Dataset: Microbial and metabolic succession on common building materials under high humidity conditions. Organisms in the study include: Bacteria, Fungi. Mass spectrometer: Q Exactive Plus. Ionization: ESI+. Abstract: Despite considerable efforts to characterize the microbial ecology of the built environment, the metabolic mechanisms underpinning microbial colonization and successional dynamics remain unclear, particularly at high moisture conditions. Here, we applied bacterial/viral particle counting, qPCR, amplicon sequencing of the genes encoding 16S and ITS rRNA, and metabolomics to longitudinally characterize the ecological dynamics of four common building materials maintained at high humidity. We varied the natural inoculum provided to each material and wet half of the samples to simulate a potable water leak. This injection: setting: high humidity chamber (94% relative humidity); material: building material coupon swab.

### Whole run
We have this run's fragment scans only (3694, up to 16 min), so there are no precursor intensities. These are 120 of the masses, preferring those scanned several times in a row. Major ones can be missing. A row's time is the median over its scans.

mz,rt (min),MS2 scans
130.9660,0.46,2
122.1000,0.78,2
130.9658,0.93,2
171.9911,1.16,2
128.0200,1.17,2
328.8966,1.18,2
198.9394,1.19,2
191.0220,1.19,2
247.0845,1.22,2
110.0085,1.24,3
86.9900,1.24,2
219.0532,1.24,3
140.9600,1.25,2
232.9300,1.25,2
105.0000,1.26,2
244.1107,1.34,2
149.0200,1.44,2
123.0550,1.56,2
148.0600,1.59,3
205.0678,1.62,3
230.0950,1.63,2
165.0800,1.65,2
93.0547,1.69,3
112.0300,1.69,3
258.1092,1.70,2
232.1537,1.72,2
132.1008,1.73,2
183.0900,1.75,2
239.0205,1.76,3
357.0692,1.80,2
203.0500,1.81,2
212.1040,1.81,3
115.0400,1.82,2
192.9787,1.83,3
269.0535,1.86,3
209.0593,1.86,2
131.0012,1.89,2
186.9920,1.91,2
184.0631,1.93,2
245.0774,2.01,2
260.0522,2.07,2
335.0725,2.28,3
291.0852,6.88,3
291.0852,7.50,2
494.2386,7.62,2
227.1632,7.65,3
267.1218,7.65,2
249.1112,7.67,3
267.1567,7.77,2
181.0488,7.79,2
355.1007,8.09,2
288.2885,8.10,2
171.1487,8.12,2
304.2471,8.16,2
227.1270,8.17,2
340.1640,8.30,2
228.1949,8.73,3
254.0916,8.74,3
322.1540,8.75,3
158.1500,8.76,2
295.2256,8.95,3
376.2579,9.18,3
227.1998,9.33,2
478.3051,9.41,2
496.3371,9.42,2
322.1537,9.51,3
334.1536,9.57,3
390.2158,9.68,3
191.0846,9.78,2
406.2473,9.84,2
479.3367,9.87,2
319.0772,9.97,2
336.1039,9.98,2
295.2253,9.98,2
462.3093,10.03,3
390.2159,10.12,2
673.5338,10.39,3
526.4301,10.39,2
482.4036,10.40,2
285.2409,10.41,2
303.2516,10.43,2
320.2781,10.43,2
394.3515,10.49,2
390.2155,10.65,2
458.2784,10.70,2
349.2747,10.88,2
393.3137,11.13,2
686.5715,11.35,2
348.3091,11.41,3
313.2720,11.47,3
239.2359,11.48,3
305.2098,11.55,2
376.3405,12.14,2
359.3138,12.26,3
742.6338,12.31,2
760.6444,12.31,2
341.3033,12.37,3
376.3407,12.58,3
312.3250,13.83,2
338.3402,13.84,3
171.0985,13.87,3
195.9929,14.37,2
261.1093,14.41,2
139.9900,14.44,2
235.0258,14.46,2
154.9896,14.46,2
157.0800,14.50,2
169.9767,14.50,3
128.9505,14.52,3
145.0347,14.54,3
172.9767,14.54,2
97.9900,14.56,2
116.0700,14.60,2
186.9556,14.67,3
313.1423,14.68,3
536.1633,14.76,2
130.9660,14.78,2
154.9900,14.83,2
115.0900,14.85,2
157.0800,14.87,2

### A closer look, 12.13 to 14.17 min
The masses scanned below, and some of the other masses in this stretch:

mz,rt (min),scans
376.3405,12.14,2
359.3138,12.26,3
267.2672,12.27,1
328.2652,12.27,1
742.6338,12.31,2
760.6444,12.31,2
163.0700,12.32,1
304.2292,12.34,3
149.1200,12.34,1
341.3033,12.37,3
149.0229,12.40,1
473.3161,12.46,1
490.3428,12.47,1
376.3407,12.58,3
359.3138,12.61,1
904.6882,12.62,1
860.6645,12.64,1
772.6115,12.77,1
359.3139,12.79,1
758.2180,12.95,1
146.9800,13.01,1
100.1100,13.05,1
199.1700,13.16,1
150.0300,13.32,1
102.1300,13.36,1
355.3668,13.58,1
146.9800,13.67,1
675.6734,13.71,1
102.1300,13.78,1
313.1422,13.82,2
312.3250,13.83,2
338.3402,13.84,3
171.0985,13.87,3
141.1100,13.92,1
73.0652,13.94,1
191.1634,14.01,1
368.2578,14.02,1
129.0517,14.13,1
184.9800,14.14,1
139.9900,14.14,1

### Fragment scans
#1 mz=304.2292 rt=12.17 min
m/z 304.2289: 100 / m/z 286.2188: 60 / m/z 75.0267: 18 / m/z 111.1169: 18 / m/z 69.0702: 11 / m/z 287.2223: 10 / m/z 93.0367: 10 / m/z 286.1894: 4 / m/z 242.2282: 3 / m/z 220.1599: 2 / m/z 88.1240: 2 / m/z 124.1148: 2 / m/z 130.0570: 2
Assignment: Precursor loses H2O to 286.2188. Small ions: 111.1169 C8H15+, 69.0702 C5H9+. Ranked ion formulas (unconfirmed): C16H34NO2S+ 0.45. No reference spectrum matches.

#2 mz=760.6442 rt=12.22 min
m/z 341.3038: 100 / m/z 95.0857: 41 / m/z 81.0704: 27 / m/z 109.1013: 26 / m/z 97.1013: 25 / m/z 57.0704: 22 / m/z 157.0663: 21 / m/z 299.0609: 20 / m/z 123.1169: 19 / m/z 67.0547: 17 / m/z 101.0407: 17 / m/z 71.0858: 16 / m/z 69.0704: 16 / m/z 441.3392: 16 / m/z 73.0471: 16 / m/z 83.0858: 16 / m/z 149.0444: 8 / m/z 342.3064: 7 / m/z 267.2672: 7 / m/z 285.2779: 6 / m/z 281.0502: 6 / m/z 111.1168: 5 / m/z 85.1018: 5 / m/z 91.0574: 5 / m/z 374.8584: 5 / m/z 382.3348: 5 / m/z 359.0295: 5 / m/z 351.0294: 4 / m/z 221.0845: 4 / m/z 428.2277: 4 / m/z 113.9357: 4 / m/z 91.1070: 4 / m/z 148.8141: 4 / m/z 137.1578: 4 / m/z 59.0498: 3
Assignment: Small ions: 123.1169 C9H15+, 111.1168 C8H15+, 109.1013 C8H13+, 97.1013 C7H13+, 95.0857 C7H11+, 83.0858 C6H11+, 81.0704 C6H9+, 71.0858 C5H11+, 69.0704 C5H9+, 67.0547 C5H7+, 57.0704 C4H9+. No confident formula. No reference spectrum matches.

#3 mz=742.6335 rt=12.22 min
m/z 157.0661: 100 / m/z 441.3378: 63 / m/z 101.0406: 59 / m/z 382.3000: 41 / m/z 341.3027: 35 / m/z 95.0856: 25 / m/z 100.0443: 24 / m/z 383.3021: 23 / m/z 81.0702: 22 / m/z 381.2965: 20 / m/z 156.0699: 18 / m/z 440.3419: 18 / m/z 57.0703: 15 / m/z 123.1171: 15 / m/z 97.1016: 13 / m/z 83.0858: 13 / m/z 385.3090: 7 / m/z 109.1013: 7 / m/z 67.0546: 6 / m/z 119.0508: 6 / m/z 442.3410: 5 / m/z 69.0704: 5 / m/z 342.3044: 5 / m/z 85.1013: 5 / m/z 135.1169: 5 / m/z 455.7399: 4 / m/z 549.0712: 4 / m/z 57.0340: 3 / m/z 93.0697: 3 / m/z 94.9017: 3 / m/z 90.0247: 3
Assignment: Small ions: 123.1171 C9H15+, 109.1013 C8H13+, 97.1016 C7H13+, 95.0856 C7H11+, 83.0858 C6H11+, 81.0702 C6H9+, 69.0704 C5H9+, 67.0546 C5H7+, 57.0703 C4H9+. No confident formula. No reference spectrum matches.

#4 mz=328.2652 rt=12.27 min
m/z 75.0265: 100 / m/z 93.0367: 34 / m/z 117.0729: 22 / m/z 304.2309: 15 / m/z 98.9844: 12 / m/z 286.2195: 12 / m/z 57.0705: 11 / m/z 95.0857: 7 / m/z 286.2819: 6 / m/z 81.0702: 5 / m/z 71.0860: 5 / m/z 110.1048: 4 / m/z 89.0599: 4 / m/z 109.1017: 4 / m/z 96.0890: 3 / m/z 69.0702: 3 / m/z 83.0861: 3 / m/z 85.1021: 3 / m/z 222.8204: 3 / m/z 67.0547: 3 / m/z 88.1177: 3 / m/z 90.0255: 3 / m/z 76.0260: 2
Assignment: Precursor loses C3H6 to 286.2195. Small ions: 95.0857 C7H11+, 81.0702 C6H9+, 71.0860 C5H11+, 57.0705 C4H9+. Ranked ion formulas (unconfirmed): C19H38NOS+ 0.13. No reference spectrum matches.

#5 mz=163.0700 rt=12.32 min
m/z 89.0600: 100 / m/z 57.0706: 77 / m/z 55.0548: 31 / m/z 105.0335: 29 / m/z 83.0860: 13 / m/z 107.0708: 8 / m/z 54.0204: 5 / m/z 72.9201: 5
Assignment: Small ions: 107.0708 C4H11O3+, 89.0600 C4H9O2+. Possible markers: 89.0600 (polyethylene glycol unit). Ranked ion formulas (unconfirmed): C5H11N2O4+ 0.41. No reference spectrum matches.

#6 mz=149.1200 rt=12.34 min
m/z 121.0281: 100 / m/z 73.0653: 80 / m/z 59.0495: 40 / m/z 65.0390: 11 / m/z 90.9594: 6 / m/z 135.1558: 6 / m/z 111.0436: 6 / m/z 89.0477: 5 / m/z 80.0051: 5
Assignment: No confident formula. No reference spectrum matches.

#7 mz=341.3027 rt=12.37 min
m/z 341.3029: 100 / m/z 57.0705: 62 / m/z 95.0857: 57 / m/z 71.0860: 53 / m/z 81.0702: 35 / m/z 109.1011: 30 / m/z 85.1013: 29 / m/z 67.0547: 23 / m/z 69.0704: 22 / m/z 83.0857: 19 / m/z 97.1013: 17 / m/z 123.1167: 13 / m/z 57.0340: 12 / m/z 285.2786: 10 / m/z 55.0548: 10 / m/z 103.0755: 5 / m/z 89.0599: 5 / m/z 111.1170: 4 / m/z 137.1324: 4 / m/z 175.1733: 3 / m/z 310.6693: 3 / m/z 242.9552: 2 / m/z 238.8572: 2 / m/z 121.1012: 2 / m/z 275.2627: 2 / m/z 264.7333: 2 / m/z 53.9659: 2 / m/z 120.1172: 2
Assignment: Likely the lipid MG 18:0 (C21H42O4, [M+H-H2O]+). Estimated probability 0.81.
Peaks: 55.0548 C4H7+ | 57.0340 C3H5O+ | 57.0705 C4H9+ | 67.0547 C5H7+ | 69.0704 C5H9+ | 71.0860 C5H11+ | 81.0702 C6H9+ | 83.0857 C6H11+ | 85.1013 C6H13+ | 95.0857 C7H11+ | 97.1013 C7H13+ | 103.0755 C5H11O2+ | 109.1011 C8H13+ | 111.1170 C8H15+ | 123.1167 C9H15+ | 137.1324 C10H17+ | 285.2786 C18H37O2+ (loss of C3H4O) | 341.3029 C21H41O3+ (precursor)

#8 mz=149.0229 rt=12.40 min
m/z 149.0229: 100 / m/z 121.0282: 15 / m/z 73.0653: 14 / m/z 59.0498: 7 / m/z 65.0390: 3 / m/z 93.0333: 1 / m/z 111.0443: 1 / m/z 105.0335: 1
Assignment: Ion formula C8H5O3+; adduct and structure open.

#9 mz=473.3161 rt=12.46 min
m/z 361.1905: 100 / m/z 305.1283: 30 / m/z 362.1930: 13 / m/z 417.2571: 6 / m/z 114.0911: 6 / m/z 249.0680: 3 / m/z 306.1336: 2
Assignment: Ion C29H46O3P+, likely [M+H]+ of C29H45O3P; structure open. Estimated probability 0.76. Likely class: Benzene and substituted derivatives.
Peaks: 305.1283 C17H22O3P+ | 361.1905 C21H30O3P+ | 417.2571 C25H38O3P+ (loss of C4H8)

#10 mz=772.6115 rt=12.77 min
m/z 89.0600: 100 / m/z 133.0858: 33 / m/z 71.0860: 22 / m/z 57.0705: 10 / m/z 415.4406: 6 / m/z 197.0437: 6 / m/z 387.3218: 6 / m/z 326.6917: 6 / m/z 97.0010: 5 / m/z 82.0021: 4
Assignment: Tentatively CCCCCCCCCCCCCCCCCCOCCOCCOCCOCCOCCOCCOCCOCCOCCOCCOCCO or a related isomer (C40H82O12, [M+NH4]+). Estimated probability 0.55. Likely class: Organooxygen compounds.
Peaks: 57.0705 C4H9+ | 71.0860 C5H11+ | 89.0600 C4H9O2+ | 133.0858 C6H13O3+ | 197.0437 C9H9O5+

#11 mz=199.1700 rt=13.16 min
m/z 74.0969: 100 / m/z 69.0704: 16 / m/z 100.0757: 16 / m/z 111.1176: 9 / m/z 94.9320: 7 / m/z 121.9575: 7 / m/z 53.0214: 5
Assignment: Tentative composition C12H23O2+. A better scan would help confirm this. Some main peaks are unassigned, so the spectrum may be mixed.

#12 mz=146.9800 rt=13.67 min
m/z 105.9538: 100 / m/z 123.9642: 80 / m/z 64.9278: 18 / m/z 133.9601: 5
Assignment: Reads as inorganic or metal-containing ion. Estimated probability 0.80.

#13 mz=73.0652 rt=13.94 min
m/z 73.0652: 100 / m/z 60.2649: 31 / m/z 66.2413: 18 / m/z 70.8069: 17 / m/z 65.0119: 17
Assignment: Ion formula C4H9O+; adduct and structure open. A better scan would help confirm this.

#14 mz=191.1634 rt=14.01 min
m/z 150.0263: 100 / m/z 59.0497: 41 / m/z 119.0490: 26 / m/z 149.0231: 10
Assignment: Tentative composition C10H23O3+. Some main peaks are unassigned, so the spectrum may be mixed.

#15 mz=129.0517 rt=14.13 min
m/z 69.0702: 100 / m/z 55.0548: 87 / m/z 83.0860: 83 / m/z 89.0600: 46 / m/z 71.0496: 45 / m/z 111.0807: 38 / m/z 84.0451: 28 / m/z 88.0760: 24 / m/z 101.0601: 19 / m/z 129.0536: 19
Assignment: Tentative composition C4H10NaO3+. Another ion of the same compound would help confirm this. Some main peaks are unassigned, so the spectrum may be mixed.

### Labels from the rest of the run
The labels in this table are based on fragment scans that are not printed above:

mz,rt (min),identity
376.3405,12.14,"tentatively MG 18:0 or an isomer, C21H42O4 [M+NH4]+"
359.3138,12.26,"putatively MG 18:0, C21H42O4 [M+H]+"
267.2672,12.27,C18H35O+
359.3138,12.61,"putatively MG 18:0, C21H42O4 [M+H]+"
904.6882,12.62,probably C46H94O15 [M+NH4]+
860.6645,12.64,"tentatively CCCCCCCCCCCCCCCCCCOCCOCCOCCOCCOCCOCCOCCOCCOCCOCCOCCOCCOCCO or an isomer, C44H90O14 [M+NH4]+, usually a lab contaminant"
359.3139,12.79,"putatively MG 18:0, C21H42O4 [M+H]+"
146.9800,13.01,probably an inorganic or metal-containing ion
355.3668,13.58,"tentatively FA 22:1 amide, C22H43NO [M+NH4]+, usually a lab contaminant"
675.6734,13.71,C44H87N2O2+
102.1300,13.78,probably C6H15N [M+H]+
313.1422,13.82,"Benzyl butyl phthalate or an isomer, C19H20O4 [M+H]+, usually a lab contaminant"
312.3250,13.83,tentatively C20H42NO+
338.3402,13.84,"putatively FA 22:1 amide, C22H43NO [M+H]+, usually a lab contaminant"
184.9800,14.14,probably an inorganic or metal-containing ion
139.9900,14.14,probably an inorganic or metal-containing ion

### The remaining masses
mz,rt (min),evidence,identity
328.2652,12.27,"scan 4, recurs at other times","not assigned (perhaps background, or a peak's tail)"
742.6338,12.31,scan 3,not assigned
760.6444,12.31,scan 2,not assigned
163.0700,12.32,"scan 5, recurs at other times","not assigned (perhaps background, or a peak's tail)"
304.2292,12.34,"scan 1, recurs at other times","not assigned (perhaps background, or a peak's tail)"
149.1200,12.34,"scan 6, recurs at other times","not assigned (perhaps background, or a peak's tail)"
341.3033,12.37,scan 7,"likely MG 18:0, C21H42O4 [M+H-H2O]+"
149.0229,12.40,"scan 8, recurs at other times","probably C8H5O3+ (perhaps background, or a peak's tail)"
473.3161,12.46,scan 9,probably C29H45O3P [M+H]+
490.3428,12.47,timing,probably [M+NH4]+ of the molecule that gives 473.3161 (C29H45O3P)
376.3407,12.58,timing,probably [M+NH4]+ of the molecule that gives 359.3138 (putatively MG 18:0)
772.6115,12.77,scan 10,"tentatively CCCCCCCCCCCCCCCCCCOCCOCCOCCOCCOCCOCCOCCOCCOCCOCCOCCO or an isomer, C40H82O12 [M+NH4]+, usually a lab contaminant"
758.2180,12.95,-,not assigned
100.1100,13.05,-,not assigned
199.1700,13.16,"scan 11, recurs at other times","tentatively C12H23O2+ (the spectrum may be mixed) (perhaps background, or a peak's tail)"
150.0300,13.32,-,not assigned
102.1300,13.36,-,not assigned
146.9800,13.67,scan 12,probably an inorganic or metal-containing ion
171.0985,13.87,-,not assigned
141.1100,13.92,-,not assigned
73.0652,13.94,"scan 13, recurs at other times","probably C4H9O+ (perhaps background, or a peak's tail)"
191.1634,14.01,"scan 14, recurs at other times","tentatively C10H23O3+ (the spectrum may be mixed) (perhaps background, or a peak's tail)"
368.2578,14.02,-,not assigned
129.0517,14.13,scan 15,tentatively C4H10NaO3+ (the spectrum may be mixed)

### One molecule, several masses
- At 12.46 min, 2 masses probably come from one molecule, C29H45O3P: 473.3161 [M+H]+ and 490.3428 [M+NH4]+.
- At 12.61 min, 2 masses probably come from one molecule, putatively MG 18:0 (C21H42O4): 359.3138 [M+H]+ and 376.3407 [M+NH4]+.